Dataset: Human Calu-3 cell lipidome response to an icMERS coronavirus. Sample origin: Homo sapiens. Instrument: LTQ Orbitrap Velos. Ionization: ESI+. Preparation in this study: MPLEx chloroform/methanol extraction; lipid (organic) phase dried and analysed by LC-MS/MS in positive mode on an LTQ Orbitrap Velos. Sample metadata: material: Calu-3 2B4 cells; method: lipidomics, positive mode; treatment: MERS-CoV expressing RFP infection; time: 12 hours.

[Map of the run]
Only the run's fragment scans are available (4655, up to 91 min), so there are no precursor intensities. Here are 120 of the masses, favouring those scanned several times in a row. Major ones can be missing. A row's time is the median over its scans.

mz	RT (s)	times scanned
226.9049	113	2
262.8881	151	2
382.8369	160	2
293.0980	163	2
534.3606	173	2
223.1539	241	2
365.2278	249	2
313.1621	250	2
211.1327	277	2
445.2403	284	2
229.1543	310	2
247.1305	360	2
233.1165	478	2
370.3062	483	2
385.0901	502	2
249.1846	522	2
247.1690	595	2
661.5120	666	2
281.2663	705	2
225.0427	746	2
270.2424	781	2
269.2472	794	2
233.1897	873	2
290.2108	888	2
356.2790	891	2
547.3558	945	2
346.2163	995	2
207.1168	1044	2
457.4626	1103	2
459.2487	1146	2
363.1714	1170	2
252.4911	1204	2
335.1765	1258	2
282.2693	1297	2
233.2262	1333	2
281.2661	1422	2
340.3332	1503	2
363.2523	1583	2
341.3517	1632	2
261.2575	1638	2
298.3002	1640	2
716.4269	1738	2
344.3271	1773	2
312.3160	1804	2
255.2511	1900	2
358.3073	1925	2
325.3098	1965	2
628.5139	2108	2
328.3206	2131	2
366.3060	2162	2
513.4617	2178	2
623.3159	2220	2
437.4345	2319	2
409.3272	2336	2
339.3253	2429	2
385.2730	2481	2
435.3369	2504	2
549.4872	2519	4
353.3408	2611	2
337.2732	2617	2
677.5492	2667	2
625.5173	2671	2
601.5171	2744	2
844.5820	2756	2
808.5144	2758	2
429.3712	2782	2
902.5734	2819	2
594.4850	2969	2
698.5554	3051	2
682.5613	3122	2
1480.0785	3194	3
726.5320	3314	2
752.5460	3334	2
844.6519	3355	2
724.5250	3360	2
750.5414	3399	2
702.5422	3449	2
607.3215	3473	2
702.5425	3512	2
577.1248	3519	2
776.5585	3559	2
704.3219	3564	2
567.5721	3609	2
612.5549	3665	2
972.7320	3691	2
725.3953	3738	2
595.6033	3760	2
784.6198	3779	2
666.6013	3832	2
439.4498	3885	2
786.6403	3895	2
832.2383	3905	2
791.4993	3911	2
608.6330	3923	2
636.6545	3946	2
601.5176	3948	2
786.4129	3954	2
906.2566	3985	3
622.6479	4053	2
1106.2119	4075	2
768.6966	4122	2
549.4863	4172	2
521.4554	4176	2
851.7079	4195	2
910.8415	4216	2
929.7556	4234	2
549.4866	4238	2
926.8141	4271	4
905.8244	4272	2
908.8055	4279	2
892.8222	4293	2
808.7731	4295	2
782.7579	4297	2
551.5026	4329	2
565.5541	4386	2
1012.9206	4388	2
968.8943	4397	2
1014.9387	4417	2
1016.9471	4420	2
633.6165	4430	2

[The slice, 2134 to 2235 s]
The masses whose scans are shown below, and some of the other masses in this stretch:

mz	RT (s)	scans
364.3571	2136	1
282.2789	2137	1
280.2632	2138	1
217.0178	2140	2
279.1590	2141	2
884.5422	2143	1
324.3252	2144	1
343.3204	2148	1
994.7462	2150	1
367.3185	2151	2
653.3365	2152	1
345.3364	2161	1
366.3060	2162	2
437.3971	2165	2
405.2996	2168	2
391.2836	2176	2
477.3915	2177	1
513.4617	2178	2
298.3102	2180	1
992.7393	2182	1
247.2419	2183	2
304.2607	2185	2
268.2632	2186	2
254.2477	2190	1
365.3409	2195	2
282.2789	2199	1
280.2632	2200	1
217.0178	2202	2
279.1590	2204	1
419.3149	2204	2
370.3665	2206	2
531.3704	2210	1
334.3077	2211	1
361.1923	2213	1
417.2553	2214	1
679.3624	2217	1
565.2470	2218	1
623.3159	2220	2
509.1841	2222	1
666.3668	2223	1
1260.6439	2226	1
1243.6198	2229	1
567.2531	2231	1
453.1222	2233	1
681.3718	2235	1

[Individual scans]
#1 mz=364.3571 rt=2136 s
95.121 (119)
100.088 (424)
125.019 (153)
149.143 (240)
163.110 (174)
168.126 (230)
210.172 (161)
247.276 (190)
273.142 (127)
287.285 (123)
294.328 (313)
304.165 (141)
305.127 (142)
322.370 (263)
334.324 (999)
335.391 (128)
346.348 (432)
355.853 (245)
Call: Tentative composition C24H46NO+. Much of the strong signal is not assigned to this ion.

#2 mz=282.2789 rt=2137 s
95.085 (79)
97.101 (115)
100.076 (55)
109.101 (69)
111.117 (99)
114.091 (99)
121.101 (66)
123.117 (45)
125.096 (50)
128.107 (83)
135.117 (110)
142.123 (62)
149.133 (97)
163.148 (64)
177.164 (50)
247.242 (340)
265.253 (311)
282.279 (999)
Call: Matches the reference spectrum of FA 18:1 amide: C18H35NO, ion [M+H]+. The chain is known only by its carbons and double bonds.
Assigned peaks: 95.085 = C7H11+ loss of C11H25NO; 97.101 = C7H13+ loss of C11H23NO; 100.076 = C5H10NO+ loss of C13H26; 109.101 = C8H13+ loss of C10H23NO; 111.117 = C8H15+ loss of C10H21NO; 114.091 = C6H12NO+ loss of C12H24; 121.101 = C9H13+; 123.117 = C9H15+ loss of C9H21NO; 125.096 = C8H13O+ loss of C10H23N; 128.107 = C7H14NO+ loss of C11H22; 135.117 = C10H15+; 142.123 = C8H16NO+ loss of C10H20; 149.133 = C11H17+; 247.242 = C18H31+ loss of H2O + NH3; 265.253 = C18H33O+ loss of NH3; 282.279 = C18H36NO+ (precursor)

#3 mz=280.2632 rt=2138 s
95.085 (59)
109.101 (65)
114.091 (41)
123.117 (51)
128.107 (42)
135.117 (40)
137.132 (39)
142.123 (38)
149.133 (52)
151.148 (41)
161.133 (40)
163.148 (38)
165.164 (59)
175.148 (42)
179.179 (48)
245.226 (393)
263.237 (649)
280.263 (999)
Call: Composition C18H34NO+; not identified further. Estimated probability 1.00.
Assigned peaks: 95.085 = C7H11+ loss of C11H23NO; 109.101 = C8H13+ loss of C10H21NO; 114.091 = C6H12NO+ loss of C12H22; 123.117 = C9H15+ loss of C9H19NO; 128.107 = C7H14NO+ loss of C11H20; 135.117 = C10H15+ loss of C8H19NO; 137.132 = C10H17+ loss of C8H17NO; 142.123 = C8H16NO+ loss of C10H18; 149.133 = C11H17+ loss of C7H17NO; 151.148 = C11H19+ loss of C7H15NO; 163.148 = C12H19+ loss of C6H15NO; 165.164 = C12H21+ loss of C6H13NO; 179.179 = C13H23+ loss of C5H11NO; 245.226 = C18H29+ loss of H2O + NH3; 263.237 = C18H31O+ loss of NH3; 280.263 = C18H34NO+ (precursor)

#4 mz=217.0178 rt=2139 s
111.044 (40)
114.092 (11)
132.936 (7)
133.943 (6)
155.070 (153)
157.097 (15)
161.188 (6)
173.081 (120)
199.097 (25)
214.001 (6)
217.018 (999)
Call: Fragments with one fitting formula: 111.044 C6H7O2+. Formula: undetermined. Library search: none.

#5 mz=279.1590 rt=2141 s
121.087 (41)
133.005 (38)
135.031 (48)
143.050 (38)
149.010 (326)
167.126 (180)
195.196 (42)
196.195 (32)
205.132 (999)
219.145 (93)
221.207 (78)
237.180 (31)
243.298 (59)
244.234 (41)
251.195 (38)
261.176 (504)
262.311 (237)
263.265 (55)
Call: Composition C16H23O4+; not identified further. A better scan would help confirm this. Much of the strong signal is not assigned to this ion.

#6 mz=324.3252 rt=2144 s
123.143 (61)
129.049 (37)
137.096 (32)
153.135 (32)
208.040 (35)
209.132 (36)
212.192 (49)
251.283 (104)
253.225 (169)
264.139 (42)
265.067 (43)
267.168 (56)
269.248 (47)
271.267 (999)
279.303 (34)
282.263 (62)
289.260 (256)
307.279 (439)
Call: Composition C21H42NO+; not identified further. A better scan would help confirm this. Much of the strong signal is not assigned to this ion.

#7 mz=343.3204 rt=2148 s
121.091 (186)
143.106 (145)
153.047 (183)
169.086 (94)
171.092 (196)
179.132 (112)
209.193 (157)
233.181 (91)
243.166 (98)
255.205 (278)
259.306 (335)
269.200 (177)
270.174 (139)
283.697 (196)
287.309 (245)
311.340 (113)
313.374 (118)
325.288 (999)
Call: Tentative composition C21H43O3+. A better scan would help confirm this. Much of the strong signal is not assigned to this ion.

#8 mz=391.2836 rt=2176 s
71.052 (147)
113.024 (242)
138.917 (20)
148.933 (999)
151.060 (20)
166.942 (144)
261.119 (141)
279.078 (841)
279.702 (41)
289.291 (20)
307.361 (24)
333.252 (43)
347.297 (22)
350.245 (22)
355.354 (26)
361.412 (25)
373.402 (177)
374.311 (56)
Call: Tentative composition C24H39O4+. Much of the strong signal is not assigned to this ion.

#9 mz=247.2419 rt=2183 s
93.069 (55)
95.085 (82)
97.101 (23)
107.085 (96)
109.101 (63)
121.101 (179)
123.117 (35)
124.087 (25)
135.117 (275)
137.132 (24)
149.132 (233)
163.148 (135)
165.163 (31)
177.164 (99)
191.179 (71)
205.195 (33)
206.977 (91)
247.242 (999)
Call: Composition C18H31+; not identified further. Estimated probability 1.00.
Assigned peaks: 93.069 = C7H9+ loss of C11H22; 95.085 = C7H11+ loss of C11H20; 97.101 = C7H13+ loss of C11H18; 107.085 = C8H11+ loss of C10H20; 109.101 = C8H13+ loss of C10H18; 121.101 = C9H13+ loss of C9H18; 123.117 = C9H15+ loss of C9H16; 135.117 = C10H15+ loss of C8H16; 137.132 = C10H17+ loss of C8H14; 149.132 = C11H17+ loss of C7H14; 163.148 = C12H19+ loss of C6H12; 165.163 = C12H21+ loss of C6H10; 177.164 = C13H21+ loss of C5H10; 191.179 = C14H23+ loss of C4H8; 205.195 = C15H25+ loss of C3H6; 247.242 = C18H31+ (precursor)

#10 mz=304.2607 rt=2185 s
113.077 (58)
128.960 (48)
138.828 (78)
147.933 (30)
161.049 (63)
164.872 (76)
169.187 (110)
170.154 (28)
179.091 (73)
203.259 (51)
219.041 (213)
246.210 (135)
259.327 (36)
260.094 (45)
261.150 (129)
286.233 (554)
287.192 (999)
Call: Tentative composition C18H35NNaO+. Another ion of the same compound would help confirm this. Much of the strong signal is not assigned to this ion.

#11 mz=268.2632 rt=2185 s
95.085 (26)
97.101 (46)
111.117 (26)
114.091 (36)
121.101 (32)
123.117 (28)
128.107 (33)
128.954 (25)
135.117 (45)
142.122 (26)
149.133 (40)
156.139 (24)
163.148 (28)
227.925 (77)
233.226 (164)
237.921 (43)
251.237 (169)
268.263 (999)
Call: A weak lead: FA 17:1 amide, C17H33NO, [M+H]+. Estimated probability 0.54.
Assigned peaks: 95.085 = C7H11+ loss of C10H23NO; 97.101 = C7H13+ loss of C10H21NO; 111.117 = C8H15+ loss of C9H19NO; 114.091 = C6H12NO+ loss of C11H22; 121.101 = C9H13+; 123.117 = C9H15+ loss of C8H19NO; 128.107 = C7H14NO+ loss of C10H20; 135.117 = C10H15+; 142.122 = C8H16NO+ loss of C9H18; 156.139 = C9H18NO+ loss of C8H16; 233.226 = C17H29+ loss of H2O + NH3; 251.237 = C17H31O+ loss of NH3; 268.263 = C17H34NO+ (precursor)

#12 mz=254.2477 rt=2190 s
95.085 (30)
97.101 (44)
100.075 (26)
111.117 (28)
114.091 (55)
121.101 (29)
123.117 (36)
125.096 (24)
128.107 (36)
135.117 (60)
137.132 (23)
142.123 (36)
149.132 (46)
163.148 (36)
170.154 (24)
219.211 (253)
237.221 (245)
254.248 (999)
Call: A weak lead: FA 16:1 amide, C16H31NO, [M+H]+. Estimated probability 0.55.
Assigned peaks: 95.085 = C7H11+ loss of C9H21NO; 97.101 = C7H13+ loss of C9H19NO; 100.075 = C5H10NO+ loss of C11H22; 111.117 = C8H15+ loss of C8H17NO; 114.091 = C6H12NO+ loss of C10H20; 121.101 = C9H13+; 123.117 = C9H15+ loss of C7H17NO; 125.096 = C8H13O+ loss of C8H19N; 128.107 = C7H14NO+ loss of C9H18; 135.117 = C10H15+; 137.132 = C10H17+ loss of C6H15NO; 142.123 = C8H16NO+ loss of C8H16; 170.154 = C10H20NO+ loss of C6H12; 219.211 = C16H27+ loss of H2O + NH3; 237.221 = C16H29O+ loss of NH3; 254.248 = C16H32NO+ (precursor)

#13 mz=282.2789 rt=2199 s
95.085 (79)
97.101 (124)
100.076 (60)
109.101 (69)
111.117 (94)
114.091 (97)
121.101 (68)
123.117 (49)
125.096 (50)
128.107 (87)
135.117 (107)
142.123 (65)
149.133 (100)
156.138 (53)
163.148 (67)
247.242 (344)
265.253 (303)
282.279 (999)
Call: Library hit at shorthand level: FA 18:1 amide | C18H35NO | [M+H]+. Belongs to fatty acid amide.
Assigned peaks: 95.085 = C7H11+ loss of C11H25NO; 97.101 = C7H13+ loss of C11H23NO; 100.076 = C5H10NO+ loss of C13H26; 109.101 = C8H13+ loss of C10H23NO; 111.117 = C8H15+ loss of C10H21NO; 114.091 = C6H12NO+ loss of C12H24; 121.101 = C9H13+; 123.117 = C9H15+ loss of C9H21NO; 125.096 = C8H13O+ loss of C10H23N; 128.107 = C7H14NO+ loss of C11H22; 135.117 = C10H15+; 142.123 = C8H16NO+ loss of C10H20; 149.133 = C11H17+; 156.138 = C9H18NO+ loss of C9H18; 247.242 = C18H31+ loss of H2O + NH3; 265.253 = C18H33O+ loss of NH3; 282.279 = C18H36NO+ (precursor)

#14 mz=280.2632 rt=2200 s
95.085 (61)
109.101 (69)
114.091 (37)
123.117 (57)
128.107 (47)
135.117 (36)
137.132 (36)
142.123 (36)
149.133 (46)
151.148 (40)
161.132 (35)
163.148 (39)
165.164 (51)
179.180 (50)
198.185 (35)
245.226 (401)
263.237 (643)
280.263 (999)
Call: Composition C18H34NO+; not identified further. Estimated probability 1.00.
Assigned peaks: 95.085 = C7H11+ loss of C11H23NO; 109.101 = C8H13+ loss of C10H21NO; 114.091 = C6H12NO+ loss of C12H22; 123.117 = C9H15+ loss of C9H19NO; 128.107 = C7H14NO+ loss of C11H20; 135.117 = C10H15+ loss of C8H19NO; 137.132 = C10H17+ loss of C8H17NO; 142.123 = C8H16NO+ loss of C10H18; 149.133 = C11H17+ loss of C7H17NO; 151.148 = C11H19+ loss of C7H15NO; 163.148 = C12H19+ loss of C6H15NO; 165.164 = C12H21+ loss of C6H13NO; 179.180 = C13H23+ loss of C5H11NO; 198.185 = C12H24NO+ loss of C6H10; 245.226 = C18H29+ loss of H2O + NH3; 263.237 = C18H31O+ loss of NH3; 280.263 = C18H34NO+ (precursor)

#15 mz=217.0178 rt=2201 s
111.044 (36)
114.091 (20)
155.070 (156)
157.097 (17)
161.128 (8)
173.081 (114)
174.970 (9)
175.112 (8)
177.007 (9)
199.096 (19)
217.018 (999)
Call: Fragments with one fitting formula: 111.044 C6H7O2+. Formula: undetermined. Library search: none.

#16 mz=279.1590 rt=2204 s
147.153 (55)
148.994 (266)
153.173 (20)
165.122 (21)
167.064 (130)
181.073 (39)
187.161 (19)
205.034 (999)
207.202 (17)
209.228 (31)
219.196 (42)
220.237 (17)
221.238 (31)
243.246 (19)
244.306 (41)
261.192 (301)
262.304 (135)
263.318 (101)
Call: Composition C16H23O4+; not identified further. A better scan would help confirm this. Much of the strong signal is not assigned to this ion.

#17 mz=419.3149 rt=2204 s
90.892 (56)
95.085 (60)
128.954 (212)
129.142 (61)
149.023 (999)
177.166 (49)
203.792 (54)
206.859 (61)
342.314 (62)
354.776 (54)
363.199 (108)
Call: C26H43O4+; most likely C26H42O4 as [M+H]+. No structure assigned. Estimated probability 0.93. Likely class: Benzene and substituted derivatives.
Candidates for C26H42O4 [M+H]+, with the chance of each: Diisononyl phthalate, CC(C)CCCCCCOC(=O)c1ccccc1C(=O)OCCCCCCC(C)C: 17%; Octyl decyl phthalate, CCCCCCCCCCOC(=O)c1ccccc1C(=O)OCCCCCCCC: 6%; 1-O-dodecyl 2-O-(4-methylpentyl) benzene-1,2-dicarboxylate, CCCCCCCCCCCCOC(=O)c1ccccc1C(=O)OCCCC(C)C: 3%; Dinonyl phthalate, CCCCCCCCCOC(=O)c1ccccc1C(=O)OCCCCCCCCC: 3%; not listed: 71%
Assigned peaks: 95.085 = C7H11+; 149.023 = C8H5O3+

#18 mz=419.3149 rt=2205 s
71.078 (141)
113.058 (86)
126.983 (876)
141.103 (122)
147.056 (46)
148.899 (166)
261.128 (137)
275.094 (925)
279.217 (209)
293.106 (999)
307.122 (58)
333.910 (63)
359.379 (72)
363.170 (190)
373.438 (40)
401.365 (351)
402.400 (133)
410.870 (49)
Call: Tentative composition C26H43O4+. Much of the strong signal is not assigned to this ion.

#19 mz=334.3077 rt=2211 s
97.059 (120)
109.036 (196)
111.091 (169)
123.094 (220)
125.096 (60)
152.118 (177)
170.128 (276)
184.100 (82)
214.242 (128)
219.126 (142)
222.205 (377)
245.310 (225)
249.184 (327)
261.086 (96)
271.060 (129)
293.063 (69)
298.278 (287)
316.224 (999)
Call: Tentative composition C20H41NNaO+. Another ion of the same compound would help confirm this. Much of the strong signal is not assigned to this ion.

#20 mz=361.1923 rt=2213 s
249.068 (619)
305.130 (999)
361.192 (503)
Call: Tentative composition C21H30O3P+. Estimated probability 0.63. Likely class: Benzene and substituted derivatives.
Candidates for C21H29O3P [M+H]+, with the chance of each: CC(C)(C)c1ccc(OP(C)(=O)Oc2ccc(C(C)(C)C)cc2)cc1: 19%; CC(C)(C)c1ccccc1OP(C)(=O)Oc1ccccc1C(C)(C)C (in silico): 3%; not listed: 78%
Assigned peaks: 249.068 = C13H14O3P+ loss of C8H16; 305.130 = C17H22O3P+ loss of C4H8; 361.192 = C21H30O3P+ (precursor)

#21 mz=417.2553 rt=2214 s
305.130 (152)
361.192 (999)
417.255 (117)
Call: C25H38O3P+; most likely C25H37O3P as [M+H]+. No structure assigned. Estimated probability 0.82. Likely class: Benzene and substituted derivatives. A better scan would help confirm this.
Candidates for C25H37O3P [M+H]+, with the chance of each: CC(C)(C)c1ccc(OP(C)(=O)Oc2ccc(C(C)(C)C)cc2C(C)(C)C)cc1 (in silico): 6%; Cc1ccc(OP(O)Oc2ccc(C(C)(C)C)cc2C(C)(C)C)c(C(C)(C)C)c1: 4%; Cc1cc(C(C)(C)C)ccc1OP(O)Oc1ccc(C(C)(C)C)cc1C(C)(C)C: 3%; not listed: 87%
Assigned peaks: 305.130 = C17H22O3P+ loss of C8H16; 361.192 = C21H30O3P+ loss of C4H8; 417.255 = C25H38O3P+ (precursor)

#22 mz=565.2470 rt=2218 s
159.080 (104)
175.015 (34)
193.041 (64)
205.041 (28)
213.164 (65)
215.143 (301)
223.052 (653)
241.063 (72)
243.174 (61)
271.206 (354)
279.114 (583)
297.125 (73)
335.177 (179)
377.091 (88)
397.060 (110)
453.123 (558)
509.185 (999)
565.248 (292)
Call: Tentative composition C29H43O7P2+. Estimated probability 0.58.
Assigned peaks: 159.080 = C11H11O+; 213.164 = C16H21+; 215.143 = C15H19O+; 223.052 = C11H12O3P+; 241.063 = C11H14O4P+; 243.174 = C17H23O+; 271.206 = C19H27O+; 279.114 = C15H20O3P+; 297.125 = C15H22O4P+; 335.177 = C19H28O3P+; 377.091 = C15H23O7P2+ loss of C14H20; 397.060 = C17H19O7P2+ loss of C12H24; 453.123 = C21H27O7P2+ loss of C8H16; 509.185 = C25H35O7P2+ loss of C4H8; 565.248 = C29H43O7P2+ (precursor)

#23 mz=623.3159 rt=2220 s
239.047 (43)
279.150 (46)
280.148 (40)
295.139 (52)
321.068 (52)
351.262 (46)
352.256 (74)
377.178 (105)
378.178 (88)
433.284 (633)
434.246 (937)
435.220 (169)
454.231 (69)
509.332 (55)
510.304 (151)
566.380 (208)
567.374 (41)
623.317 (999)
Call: Tentative composition C33H51O7P2+. The selected precursor is its M+2 isotope peak. Estimated probability 0.73.

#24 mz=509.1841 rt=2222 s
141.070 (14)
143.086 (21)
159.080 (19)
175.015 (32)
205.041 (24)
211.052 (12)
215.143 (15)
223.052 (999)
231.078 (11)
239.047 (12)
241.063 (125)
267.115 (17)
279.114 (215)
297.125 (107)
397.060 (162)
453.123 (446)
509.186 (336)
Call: Likely metal adduct ion. Estimated probability 0.66.

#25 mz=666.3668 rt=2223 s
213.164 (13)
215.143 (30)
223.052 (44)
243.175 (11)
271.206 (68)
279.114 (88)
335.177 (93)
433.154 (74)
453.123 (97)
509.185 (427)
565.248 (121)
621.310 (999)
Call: Neutral losses: C2H7N to 621.310. Candidate ion formulas, none certain: C29H57NNaO14+, score 0.08. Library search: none.

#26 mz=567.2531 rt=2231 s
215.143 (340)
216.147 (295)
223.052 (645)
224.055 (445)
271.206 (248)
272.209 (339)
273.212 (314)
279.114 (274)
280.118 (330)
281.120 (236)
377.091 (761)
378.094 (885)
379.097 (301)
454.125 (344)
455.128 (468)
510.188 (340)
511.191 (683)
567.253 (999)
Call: Neutral losses: C4H8 to 511.191. Formula: undetermined. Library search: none.

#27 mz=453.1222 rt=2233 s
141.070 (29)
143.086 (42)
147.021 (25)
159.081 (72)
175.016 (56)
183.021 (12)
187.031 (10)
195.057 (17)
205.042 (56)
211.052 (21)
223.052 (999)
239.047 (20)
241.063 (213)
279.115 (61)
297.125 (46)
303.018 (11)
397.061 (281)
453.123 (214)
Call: Neutral losses: C4H8 to 397.061. Candidate ion formulas, none certain: C21H27O7P2+, score 0.28. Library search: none.

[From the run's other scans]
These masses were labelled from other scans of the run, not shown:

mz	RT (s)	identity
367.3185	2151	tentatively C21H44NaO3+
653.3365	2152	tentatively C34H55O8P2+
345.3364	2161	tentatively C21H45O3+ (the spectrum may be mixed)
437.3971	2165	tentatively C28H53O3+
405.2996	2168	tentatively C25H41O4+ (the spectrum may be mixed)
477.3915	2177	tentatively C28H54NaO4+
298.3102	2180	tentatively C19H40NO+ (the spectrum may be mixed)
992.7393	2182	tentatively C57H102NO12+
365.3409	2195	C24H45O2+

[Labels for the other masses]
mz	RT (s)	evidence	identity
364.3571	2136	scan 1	tentatively C24H46NO+ (the spectrum may be mixed)
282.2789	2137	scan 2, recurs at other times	putatively FA 18:1 amide, C18H35NO [M+H]+, usually a lab contaminant (perhaps background, or a peak's tail)
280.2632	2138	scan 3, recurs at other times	C18H34NO+ (perhaps background, or a peak's tail)
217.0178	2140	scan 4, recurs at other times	no label (perhaps background, or a peak's tail)
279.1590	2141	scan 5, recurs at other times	probably C16H23O4+ (the spectrum may be mixed) (perhaps background, or a peak's tail)
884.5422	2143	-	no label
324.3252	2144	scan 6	probably C21H42NO+ (the spectrum may be mixed)
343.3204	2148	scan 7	tentatively C21H43O3+ (the spectrum may be mixed)
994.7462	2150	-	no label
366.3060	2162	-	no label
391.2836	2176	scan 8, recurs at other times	tentatively C24H39O4+ (the spectrum may be mixed) (perhaps background, or a peak's tail)
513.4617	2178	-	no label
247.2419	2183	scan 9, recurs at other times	C18H31+ (perhaps background, or a peak's tail)
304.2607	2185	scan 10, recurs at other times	tentatively C18H35NNaO+ (the spectrum may be mixed) (perhaps background, or a peak's tail)
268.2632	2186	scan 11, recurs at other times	tentatively FA 17:1 amide, C17H33NO [M+H]+, usually a lab contaminant (perhaps background, or a peak's tail)
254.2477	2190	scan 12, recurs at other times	tentatively FA 16:1 amide, C16H31NO [M+H]+ (perhaps background, or a peak's tail)
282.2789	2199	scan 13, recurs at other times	putatively FA 18:1 amide, C18H35NO [M+H]+, usually a lab contaminant (perhaps background, or a peak's tail)
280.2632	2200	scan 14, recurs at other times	C18H34NO+ (perhaps background, or a peak's tail)
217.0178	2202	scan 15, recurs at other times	no label (perhaps background, or a peak's tail)
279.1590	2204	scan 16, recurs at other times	probably C16H23O4+ (the spectrum may be mixed) (perhaps background, or a peak's tail)
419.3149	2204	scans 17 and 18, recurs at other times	probably C26H42O4 [M+H]+ (perhaps background, or a peak's tail)
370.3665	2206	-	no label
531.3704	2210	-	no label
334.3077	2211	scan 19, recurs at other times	tentatively C20H41NNaO+ (the spectrum may be mixed) (perhaps background, or a peak's tail)
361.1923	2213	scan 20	tentatively C21H30O3P+
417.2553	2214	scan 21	probably C25H37O3P [M+H]+
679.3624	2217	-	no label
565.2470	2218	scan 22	tentatively C29H43O7P2+
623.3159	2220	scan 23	perhaps an isotope peak of C33H51O7P2+
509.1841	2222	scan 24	probably a metal adduct ion
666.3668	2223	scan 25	no label
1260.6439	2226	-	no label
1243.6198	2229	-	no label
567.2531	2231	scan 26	no label
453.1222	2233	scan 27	no label
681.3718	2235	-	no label